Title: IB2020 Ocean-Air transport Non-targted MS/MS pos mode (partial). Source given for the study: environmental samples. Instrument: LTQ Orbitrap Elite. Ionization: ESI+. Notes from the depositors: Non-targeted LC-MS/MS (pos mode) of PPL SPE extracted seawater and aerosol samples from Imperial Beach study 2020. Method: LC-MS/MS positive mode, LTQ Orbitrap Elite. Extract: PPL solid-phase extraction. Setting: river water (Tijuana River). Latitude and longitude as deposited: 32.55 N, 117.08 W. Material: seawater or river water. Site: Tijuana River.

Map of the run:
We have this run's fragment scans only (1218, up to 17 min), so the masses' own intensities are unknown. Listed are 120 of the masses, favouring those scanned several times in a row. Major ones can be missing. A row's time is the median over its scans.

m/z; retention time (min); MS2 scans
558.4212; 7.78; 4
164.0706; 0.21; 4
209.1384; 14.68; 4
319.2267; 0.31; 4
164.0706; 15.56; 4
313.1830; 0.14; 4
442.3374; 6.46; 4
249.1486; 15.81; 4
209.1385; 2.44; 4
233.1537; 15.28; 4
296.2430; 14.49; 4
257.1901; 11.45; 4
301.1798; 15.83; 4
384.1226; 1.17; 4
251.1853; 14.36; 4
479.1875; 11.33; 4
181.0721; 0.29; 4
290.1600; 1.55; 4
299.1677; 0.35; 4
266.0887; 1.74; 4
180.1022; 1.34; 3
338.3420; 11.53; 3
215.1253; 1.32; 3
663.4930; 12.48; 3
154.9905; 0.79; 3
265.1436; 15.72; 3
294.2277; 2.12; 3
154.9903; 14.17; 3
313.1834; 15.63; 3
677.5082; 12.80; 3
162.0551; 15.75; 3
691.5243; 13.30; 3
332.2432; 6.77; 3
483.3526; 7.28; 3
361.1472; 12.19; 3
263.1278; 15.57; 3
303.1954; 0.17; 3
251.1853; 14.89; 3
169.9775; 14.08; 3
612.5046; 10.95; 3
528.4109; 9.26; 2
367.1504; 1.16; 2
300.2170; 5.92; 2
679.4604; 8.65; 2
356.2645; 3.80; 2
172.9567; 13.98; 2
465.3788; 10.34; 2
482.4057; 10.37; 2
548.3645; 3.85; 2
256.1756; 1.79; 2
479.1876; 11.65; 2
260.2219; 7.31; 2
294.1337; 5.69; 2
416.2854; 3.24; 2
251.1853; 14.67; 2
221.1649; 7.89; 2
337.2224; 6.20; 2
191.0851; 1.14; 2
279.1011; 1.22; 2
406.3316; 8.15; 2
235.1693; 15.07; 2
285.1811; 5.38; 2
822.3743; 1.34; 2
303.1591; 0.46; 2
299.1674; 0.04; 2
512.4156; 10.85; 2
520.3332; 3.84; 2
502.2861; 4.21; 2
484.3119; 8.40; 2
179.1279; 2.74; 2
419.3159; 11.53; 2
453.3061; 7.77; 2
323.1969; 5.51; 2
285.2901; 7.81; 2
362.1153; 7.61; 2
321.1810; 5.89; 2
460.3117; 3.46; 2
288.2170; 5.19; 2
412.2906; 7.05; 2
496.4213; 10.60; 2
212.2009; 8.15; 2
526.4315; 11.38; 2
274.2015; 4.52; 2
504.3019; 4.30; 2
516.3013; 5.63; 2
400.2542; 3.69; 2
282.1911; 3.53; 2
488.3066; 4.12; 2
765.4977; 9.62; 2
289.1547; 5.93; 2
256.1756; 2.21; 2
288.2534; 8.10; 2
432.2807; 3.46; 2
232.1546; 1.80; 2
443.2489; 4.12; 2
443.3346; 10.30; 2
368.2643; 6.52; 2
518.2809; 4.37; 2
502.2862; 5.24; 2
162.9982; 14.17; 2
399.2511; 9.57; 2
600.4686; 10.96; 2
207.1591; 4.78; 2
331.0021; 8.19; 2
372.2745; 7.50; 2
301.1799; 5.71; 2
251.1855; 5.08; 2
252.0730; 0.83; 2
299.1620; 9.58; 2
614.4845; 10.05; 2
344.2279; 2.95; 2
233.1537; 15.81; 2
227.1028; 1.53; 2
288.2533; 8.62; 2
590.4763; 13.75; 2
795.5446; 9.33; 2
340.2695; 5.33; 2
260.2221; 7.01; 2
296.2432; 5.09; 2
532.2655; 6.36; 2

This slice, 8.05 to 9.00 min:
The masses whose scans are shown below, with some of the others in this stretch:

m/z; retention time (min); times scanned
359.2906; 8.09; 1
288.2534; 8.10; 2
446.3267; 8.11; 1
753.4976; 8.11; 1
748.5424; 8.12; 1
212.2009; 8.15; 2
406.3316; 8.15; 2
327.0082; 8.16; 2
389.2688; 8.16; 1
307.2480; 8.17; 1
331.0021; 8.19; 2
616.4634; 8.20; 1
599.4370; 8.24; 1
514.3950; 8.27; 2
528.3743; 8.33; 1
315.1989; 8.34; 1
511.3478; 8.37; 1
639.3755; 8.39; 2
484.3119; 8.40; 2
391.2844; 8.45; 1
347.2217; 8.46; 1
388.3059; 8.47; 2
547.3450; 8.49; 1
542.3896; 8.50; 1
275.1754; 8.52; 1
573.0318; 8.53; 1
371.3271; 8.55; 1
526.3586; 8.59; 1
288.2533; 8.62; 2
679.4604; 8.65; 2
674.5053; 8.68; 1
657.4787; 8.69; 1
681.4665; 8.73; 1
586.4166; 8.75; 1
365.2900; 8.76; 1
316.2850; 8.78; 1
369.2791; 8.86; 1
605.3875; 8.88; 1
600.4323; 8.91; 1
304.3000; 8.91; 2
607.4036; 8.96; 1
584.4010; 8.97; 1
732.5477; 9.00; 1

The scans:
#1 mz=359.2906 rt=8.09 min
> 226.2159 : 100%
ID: Likely formula C19H38N2O4 ([M+H]+, ion C19H39N2O4+). Estimated probability 0.86.
Possible structures for C19H38N2O4 [M+H]+ (probability): CCCCCCCCCCCC(=O)NCCN(CCO)CCC(=O)O, p=0.19 | CCCCCCCCCCCC(=O)NCCN(CCO)C(C)C(=O)O, p=0.06 | not listed, p=0.75
Peaks: 226.2159: C14H28NO+

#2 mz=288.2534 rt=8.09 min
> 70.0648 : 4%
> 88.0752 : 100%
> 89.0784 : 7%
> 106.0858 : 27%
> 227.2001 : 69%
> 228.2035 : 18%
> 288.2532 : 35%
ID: Tentatively Lauryl diethanolamide, CCCCCCCCCCCC(=O)N(CCO)CCO or a related isomer (C16H33NO3, [M+H]+). Estimated probability 0.61. Class: Fatty Acyls.
Peaks: 288.2532: C16H34NO3+ (precursor) | 227.2001: C14H27O2+ (loss of C2H7NO) | 106.0858: C4H12NO2+ | 88.0752: C4H10NO+ | 70.0648: C4H8N+

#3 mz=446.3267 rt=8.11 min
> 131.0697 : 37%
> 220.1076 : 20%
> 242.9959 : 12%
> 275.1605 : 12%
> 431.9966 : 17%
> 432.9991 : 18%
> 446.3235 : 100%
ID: Tentative composition C27H44NO4+.

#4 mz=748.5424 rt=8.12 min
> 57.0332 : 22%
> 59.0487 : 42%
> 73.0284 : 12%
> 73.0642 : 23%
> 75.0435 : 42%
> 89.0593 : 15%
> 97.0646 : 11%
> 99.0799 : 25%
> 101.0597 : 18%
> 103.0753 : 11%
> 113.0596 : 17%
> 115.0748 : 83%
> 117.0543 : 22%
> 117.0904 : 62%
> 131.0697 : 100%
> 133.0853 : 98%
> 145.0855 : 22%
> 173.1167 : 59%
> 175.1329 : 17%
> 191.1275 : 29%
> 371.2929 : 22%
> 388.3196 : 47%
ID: Tentative composition C36H78NO14+. Estimated probability 0.83.
Peaks: 388.3196: C25H42NO2+ | 371.2929: C25H39O2+ | 191.1275: C9H19O4+ | 175.1329: C9H19O3+ | 173.1167: C9H17O3+ | 145.0855: C7H13O3+ | 133.0853: C6H13O3+ | 131.0697: C6H11O3+ | 117.0904: C6H13O2+ | 117.0543: C5H9O3+ | 115.0748: C6H11O2+ | 113.0596: C6H9O2+ | 103.0753: C5H11O2+ | 101.0597: C5H9O2+ | 99.0799: C6H11O+ | 97.0646: C6H9O+ | 89.0593: C4H9O2+ | 75.0435: C3H7O2+ | 73.0642: C4H9O+ | 73.0284: C3H5O2+ | 59.0487: C3H7O+ | 57.0332: C3H5O+

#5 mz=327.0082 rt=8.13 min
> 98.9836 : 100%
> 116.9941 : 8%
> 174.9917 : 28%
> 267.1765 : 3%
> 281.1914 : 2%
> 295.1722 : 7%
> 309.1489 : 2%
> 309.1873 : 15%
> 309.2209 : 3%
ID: Likely formula C9H18Cl3O4P ([M+H]+, ion C9H19Cl3O4P+). This scan alone may not settle the call. Estimated probability 0.76.

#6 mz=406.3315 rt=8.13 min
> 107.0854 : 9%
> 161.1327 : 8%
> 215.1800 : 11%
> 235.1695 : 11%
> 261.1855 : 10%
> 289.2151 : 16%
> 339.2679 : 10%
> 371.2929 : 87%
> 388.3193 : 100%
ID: Likely formula C25H43NO3 ([M+H]+, ion C25H44NO3+). Estimated probability 0.86. Class: Steroids and steroid derivatives.
Possible structures for C25H43NO3 [M+H]+ (probability): COC(=O)CCC(C)C1CCC2C3CCC4CC(N)CCC4(C)C3CC(O)C12C (in silico), p=0.11 | COC(=O)CCC(C)C1CCC2C3C(O)CC4CC(N)CCC4(C)C3CCC12C, p=0.04 | COC(=O)CCC(C)C1CCC2C3CCC4CC(O)CCC4(C)C3CC(N)C12C, p=0.03 | not listed, p=0.82
Peaks: 388.3193: C25H42NO2+ (loss of H2O) | 371.2929: C25H39O2+ (loss of H2O + NH3) | 289.2151: C19H29O2+ | 161.1327: C12H17+ | 107.0854: C8H11+

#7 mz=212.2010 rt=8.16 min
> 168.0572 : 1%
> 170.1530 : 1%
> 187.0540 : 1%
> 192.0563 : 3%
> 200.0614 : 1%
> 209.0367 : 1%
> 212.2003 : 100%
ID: Tentative composition C13H26NO+. This scan alone may not settle the call.

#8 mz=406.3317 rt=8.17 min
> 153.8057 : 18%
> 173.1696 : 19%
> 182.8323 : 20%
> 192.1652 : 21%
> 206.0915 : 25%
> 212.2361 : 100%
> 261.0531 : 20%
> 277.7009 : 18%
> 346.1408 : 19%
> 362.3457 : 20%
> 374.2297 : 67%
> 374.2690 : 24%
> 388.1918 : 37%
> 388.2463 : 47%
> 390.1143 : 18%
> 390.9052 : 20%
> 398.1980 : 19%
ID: Likely formula C25H43NO3 ([M+H]+, ion C25H44NO3+).

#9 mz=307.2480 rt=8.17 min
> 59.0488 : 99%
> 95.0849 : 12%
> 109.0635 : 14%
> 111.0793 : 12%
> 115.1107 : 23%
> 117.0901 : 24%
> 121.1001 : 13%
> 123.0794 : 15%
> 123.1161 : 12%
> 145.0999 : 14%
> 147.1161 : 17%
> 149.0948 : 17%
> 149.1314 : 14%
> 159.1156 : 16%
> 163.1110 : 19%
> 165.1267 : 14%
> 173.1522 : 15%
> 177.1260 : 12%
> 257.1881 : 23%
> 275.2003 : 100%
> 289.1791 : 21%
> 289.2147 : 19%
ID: Likely formula C16H34O5 ([M+H]+, ion C16H35O5+). Estimated probability 0.76. Class: Organooxygen compounds.
Possible structures for C16H34O5 [M+H]+ (probability): CCCCOCC(C)OCC(C)OCC(C)OCC(C)O, p=0.21 | 3-[3-[3-(3-butoxypropoxy)propoxy]propoxy]propan-1-ol, CCCCOCCCOCCCOCCCOCCCO, p=0.06 | 2-[2-[2-(2-butoxypropoxy)propoxy]propoxy]propan-1-ol, CCCCOC(C)COC(C)COC(C)COC(C)CO, p=0.04 | 2-[2-[2-(2-butan-2-yloxypropoxy)propoxy]propoxy]propan-1-ol, CCC(C)OC(C)COC(C)COC(C)COC(C)CO, p=0.03 | not listed, p=0.66
Peaks: 173.1522: C10H21O2+ | 165.1267: C11H17O+ | 163.1110: C11H15O+ | 159.1156: C12H15+ | 149.1314: C11H17+ | 149.0948: C10H13O+ | 147.1161: C11H15+ | 145.0999: C11H13+ | 123.1161: C9H15+ | 123.0794: C8H11O+ | 121.1001: C9H13+ | 117.0901: C6H13O2+ | 115.1107: C7H15O+ | 111.0793: C7H11O+ | 109.0635: C7H9O+ | 95.0849: C7H11+ | 59.0488: C3H7O+

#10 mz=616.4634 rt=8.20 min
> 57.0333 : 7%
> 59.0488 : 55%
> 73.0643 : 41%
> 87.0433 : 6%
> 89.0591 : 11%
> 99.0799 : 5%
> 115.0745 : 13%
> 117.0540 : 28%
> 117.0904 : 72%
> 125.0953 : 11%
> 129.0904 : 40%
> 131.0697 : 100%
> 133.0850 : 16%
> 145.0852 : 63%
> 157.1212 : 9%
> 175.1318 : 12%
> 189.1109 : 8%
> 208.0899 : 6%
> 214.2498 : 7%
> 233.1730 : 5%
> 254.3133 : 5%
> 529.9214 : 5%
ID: Tentatively PPG (10), CC(O)COC(C)COC(C)COC(C)COC(C)COC(C)COC(C)COC(C)COC(C)COC(C)CO (C30H62O11, [M+NH4]+). Estimated probability 0.52.
Possible structures for C30H62O11 [M+NH4]+ (probability): PPG (10), CC(O)COC(C)COC(C)COC(C)COC(C)COC(C)COC(C)COC(C)COC(C)COC(C)CO, p=0.52 | not listed, p=0.48
Peaks: 233.1730: C12H25O4+ | 189.1109: C9H17O4+ | 175.1318: C9H19O3+ | 157.1212: C9H17O2+ | 145.0852: C7H13O3+ | 133.0850: C6H13O3+ | 131.0697: C6H11O3+ | 129.0904: C7H13O2+ | 125.0953: C8H13O+ | 117.0904: C6H13O2+ | 117.0540: C5H9O3+ | 115.0745: C6H11O2+ | 99.0799: C6H11O+ | 89.0591: C4H9O2+ | 87.0433: C4H7O2+ | 73.0643: C4H9O+ | 59.0488: C3H7O+ | 57.0333: C3H5O+

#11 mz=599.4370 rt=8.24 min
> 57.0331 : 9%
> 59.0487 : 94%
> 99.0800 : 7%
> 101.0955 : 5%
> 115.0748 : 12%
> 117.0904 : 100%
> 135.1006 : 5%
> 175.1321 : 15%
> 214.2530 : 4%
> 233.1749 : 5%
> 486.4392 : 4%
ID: Elutes with scan 10, and together they fit one molecule, C30H62O11, as [M+NH4]+ there and [M+H]+ here. Neutral formula C30H62O11 ([M+H]+); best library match PPG (10), SMILES CC(O)COC(C)COC(C)COC(C)COC(C)COC(C)COC(C)COC(C)COC(C)COC(C)CO.
Peaks: 175.1321: C9H19O3+ | 117.0904: C6H13O2+ | 115.0748: C6H11O2+ | 101.0955: C6H13O+ | 99.0800: C6H11O+ | 59.0487: C3H7O+ | 57.0331: C3H5O+

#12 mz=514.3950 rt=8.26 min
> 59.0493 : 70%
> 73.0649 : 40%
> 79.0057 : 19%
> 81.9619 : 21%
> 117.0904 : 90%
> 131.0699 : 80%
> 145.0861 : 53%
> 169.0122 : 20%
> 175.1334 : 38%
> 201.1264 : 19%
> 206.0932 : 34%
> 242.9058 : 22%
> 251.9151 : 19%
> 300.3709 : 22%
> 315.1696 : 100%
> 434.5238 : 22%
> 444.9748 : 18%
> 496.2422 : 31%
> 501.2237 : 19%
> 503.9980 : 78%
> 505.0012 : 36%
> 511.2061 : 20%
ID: Tentative composition C25H56NO9+. This scan alone may not settle the call.

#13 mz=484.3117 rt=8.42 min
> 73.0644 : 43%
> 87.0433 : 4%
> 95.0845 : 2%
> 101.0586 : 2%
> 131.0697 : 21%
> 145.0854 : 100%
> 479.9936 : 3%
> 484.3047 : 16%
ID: Likely formula C22H42O10 ([M+NH4]+, ion C22H46NO10+). Estimated probability 0.90.
Peaks: 484.3047: C22H46NO10+ (precursor) | 145.0854: C7H13O3+ | 131.0697: C6H11O3+ | 87.0433: C4H7O2+ | 73.0644: C4H9O+

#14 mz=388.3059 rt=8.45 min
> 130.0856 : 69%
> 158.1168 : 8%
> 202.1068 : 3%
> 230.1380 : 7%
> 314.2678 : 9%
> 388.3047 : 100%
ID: Tentative composition C21H42NO5+. Estimated probability 0.90.
Peaks: 388.3047: C21H42NO5+ (precursor) | 314.2678: C18H36NO3+ (loss of C3H6O2) | 230.1380: C11H20NO4+ | 202.1068: C9H16NO4+ | 158.1168: C8H16NO2+ | 130.0856: C6H12NO2+

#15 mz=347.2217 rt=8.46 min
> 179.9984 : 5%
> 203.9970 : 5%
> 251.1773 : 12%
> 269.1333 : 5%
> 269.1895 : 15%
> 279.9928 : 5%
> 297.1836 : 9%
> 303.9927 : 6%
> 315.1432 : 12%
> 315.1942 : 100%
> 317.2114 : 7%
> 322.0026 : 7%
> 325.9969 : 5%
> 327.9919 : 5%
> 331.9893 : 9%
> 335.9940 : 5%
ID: Likely formula C21H30O4 ([M+H]+, ion C21H31O4+). This scan alone may not settle the call. Estimated probability 0.88.
Peaks: 315.1942: C20H27O3+ (loss of CH4O) | 297.1836: C20H25O2+ | 269.1895: C19H25O+ (loss of C2H6O3) | 251.1773: C19H23+

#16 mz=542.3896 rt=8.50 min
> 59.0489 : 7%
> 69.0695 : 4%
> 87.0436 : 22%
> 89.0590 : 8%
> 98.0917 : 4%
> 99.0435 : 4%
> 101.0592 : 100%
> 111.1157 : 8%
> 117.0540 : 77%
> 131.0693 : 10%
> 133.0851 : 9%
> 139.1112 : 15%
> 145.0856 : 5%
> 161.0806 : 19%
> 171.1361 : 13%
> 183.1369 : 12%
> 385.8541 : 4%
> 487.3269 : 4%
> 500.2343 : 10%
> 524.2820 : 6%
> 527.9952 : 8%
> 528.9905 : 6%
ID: Likely formula C26H52O10 ([M+NH4]+, ion C26H56NO10+). This scan alone may not settle the call. Estimated probability 0.75.
Possible structures for C26H52O10 [M+NH4]+ (probability): CC(=O)OCC(C)OCC(C)OCC(C)OCC(C)OCC(C)OCC(C)OCC(C)OCC(C)O (in silico), p=0.11 | CC(=O)OCCCOCCCOCCCOCCCOCCCOCCCOCCCOCCCO, p=0.06 | not listed, p=0.83
Peaks: 183.1369: C11H19O2+ | 161.0806: C7H13O4+ | 145.0856: C7H13O3+ | 139.1112: C9H15O+ | 133.0851: C6H13O3+ | 131.0693: C6H11O3+ | 117.0540: C5H9O3+ | 111.1157: C8H15+ | 101.0592: C5H9O2+ | 99.0435: C5H7O2+ | 89.0590: C4H9O2+ | 87.0436: C4H7O2+ | 59.0489: C3H7O+

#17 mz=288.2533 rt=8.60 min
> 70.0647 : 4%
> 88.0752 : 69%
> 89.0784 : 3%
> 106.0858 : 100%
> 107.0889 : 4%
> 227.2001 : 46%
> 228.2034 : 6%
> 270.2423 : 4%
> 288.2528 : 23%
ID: Neutral formula C16H33NO3 ([M+H]+); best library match Lauryl diethanolamide, SMILES CCCCCCCCCCCC(=O)N(CCO)CCO. Chain, branch and double-bond positions are not determined.
Peaks: 288.2528: C16H34NO3+ (precursor) | 270.2423: C16H32NO2+ (loss of H2O) | 227.2001: C14H27O2+ (loss of C2H7NO) | 106.0858: C4H12NO2+ | 88.0752: C4H10NO+ | 70.0647: C4H8N+

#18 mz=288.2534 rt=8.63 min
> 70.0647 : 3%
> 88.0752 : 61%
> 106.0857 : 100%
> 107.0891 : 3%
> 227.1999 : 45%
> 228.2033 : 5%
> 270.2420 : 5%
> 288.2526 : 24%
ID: C16H33NO3, seen as [M+H]+. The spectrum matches Lauryl diethanolamide, CCCCCCCCCCCC(=O)N(CCO)CCO (MSI level 2). Branching and double-bond position are not determined by this spectrum.
Peaks: 288.2526: C16H34NO3+ (precursor) | 270.2420: C16H32NO2+ (loss of H2O) | 227.1999: C14H27O2+ (loss of C2H7NO) | 106.0857: C4H12NO2+ | 88.0752: C4H10NO+ | 70.0647: C4H8N+

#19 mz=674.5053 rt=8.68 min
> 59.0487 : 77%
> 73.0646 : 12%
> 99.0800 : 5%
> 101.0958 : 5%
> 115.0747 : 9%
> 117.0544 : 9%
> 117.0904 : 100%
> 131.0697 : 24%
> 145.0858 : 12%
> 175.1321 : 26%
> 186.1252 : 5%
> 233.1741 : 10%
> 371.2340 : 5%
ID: C33H68O12, seen as [M+NH4]+; assigned to PPG (11), CC(O)COC(C)COC(C)COC(C)COC(C)COC(C)COC(C)COC(C)COC(C)COC(C)COC(C)CO. Estimated probability 0.90. Class: Organooxygen compounds.
Possible structures for C33H68O12 [M+NH4]+ (probability): PPG (11), CC(O)COC(C)COC(C)COC(C)COC(C)COC(C)COC(C)COC(C)COC(C)COC(C)COC(C)CO, p=0.90 | not listed, p=0.10
Peaks: 233.1741: C12H25O4+ | 175.1321: C9H19O3+ | 145.0858: C7H13O3+ | 131.0697: C6H11O3+ | 117.0904: C6H13O2+ | 117.0544: C5H9O3+ | 115.0747: C6H11O2+ | 101.0958: C6H13O+ | 99.0800: C6H11O+ | 73.0646: C4H9O+ | 59.0487: C3H7O+

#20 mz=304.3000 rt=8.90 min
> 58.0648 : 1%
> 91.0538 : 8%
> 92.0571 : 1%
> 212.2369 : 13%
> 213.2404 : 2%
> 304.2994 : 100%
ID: [M]+ of C21H38N: Benzododecinium, CCCCCCCCCCCC[N+](C)(C)Cc1ccccc1, or an isomer much like it. Estimated probability 0.97. Class: Benzene and substituted derivatives.
Peaks: 304.2994: C21H38N+ (precursor) | 212.2369: C14H30N+ (loss of C7H8) | 91.0538: C7H7+ | 58.0648: C3H8N+

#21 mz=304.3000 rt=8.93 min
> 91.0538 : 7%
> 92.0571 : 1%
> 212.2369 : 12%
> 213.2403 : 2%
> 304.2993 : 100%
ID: [M]+ of C21H38N: Benzododecinium, CCCCCCCCCCCC[N+](C)(C)Cc1ccccc1, or an isomer much like it. Estimated probability 0.97. Class: Benzene and substituted derivatives.
Peaks: 304.2993: C21H38N+ (precursor) | 212.2369: C14H30N+ (loss of C7H8) | 91.0538: C7H7+

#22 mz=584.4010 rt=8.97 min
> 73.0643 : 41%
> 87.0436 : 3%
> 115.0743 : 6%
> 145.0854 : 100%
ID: Tentative formulas, best first: C28H58NO11+ 0.65. The first would be C28H54O11 as [M+NH4]+. Under C28H58NO11+: fragments: 145.0854 C7H13O3+, 115.0743 C6H11O2+, 73.0643 C4H9O+.

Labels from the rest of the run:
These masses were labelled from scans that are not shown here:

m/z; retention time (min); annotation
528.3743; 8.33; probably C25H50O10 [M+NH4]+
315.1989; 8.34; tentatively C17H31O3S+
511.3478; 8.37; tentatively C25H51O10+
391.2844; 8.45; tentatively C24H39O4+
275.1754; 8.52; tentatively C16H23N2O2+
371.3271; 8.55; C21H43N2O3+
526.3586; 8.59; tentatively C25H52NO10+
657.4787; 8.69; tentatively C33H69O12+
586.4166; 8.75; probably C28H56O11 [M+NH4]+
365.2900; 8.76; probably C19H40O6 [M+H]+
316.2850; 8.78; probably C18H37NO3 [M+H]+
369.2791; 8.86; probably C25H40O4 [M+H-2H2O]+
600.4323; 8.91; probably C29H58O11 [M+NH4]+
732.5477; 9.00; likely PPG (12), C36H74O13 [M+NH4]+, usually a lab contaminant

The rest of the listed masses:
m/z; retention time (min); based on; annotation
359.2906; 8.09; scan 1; probably C19H38N2O4 [M+H]+
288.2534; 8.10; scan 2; tentatively Lauryl diethanolamide or an isomer, C16H33NO3 [M+H]+, usually a lab contaminant
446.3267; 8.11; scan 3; tentatively C27H44NO4+
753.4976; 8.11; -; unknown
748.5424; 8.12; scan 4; tentatively C36H78NO14+
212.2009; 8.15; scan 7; tentatively C13H26NO+
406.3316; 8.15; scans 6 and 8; probably C25H43NO3 [M+H]+
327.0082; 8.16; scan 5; probably C9H18Cl3O4P [M+H]+
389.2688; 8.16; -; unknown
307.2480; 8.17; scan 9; probably C16H34O5 [M+H]+
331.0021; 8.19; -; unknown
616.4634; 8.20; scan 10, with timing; probably [M+NH4]+ of the molecule that gives 599.4370 (putatively PPG (10)), usually a lab contaminant
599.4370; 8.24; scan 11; putatively PPG (10), C30H62O11 [M+H]+, usually a lab contaminant
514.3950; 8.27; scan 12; tentatively C25H56NO9+
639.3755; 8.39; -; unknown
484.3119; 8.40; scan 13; probably C22H42O10 [M+NH4]+
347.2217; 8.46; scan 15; probably C21H30O4 [M+H]+
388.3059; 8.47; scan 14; tentatively C21H42NO5+
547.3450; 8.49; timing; probably [M+Na]+ of the molecule that gives 542.3896 (C26H52O10)
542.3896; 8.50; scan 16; probably C26H52O10 [M+NH4]+
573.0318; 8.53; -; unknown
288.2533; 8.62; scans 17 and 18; putatively Lauryl diethanolamide or an isomer, C16H33NO3 [M+H]+, usually a lab contaminant
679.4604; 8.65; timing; probably [M+Na]+ of the molecule that gives 674.5053 (PPG (11)), usually a lab contaminant
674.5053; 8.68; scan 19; PPG (11), C33H68O12 [M+NH4]+, usually a lab contaminant
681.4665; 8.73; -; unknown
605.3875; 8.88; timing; probably [M+Na]+ of the molecule that gives 600.4323 (C29H58O11)
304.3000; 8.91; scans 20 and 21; Benzododecinium or an isomer, C21H38N [M]+, usually a lab contaminant
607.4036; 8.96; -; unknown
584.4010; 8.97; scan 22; unknown

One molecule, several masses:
- At 8.24 min, 2 masses probably come from one molecule, putatively PPG (10) (C30H62O11), usually a lab contaminant: 599.4370 [M+H]+ and 616.4634 [M+NH4]+.
- At 8.50 min, 2 masses probably come from one molecule, C26H52O10: 542.3896 [M+NH4]+ and 547.3450 [M+Na]+.
- At 8.68 min, 2 masses probably come from one molecule, PPG (11) (C33H68O12), usually a lab contaminant: 674.5053 [M+NH4]+ and 679.4604 [M+Na]+.
- At 8.91 min, 2 masses probably come from one molecule, C29H58O11: 600.4323 [M+NH4]+ and 605.3875 [M+Na]+.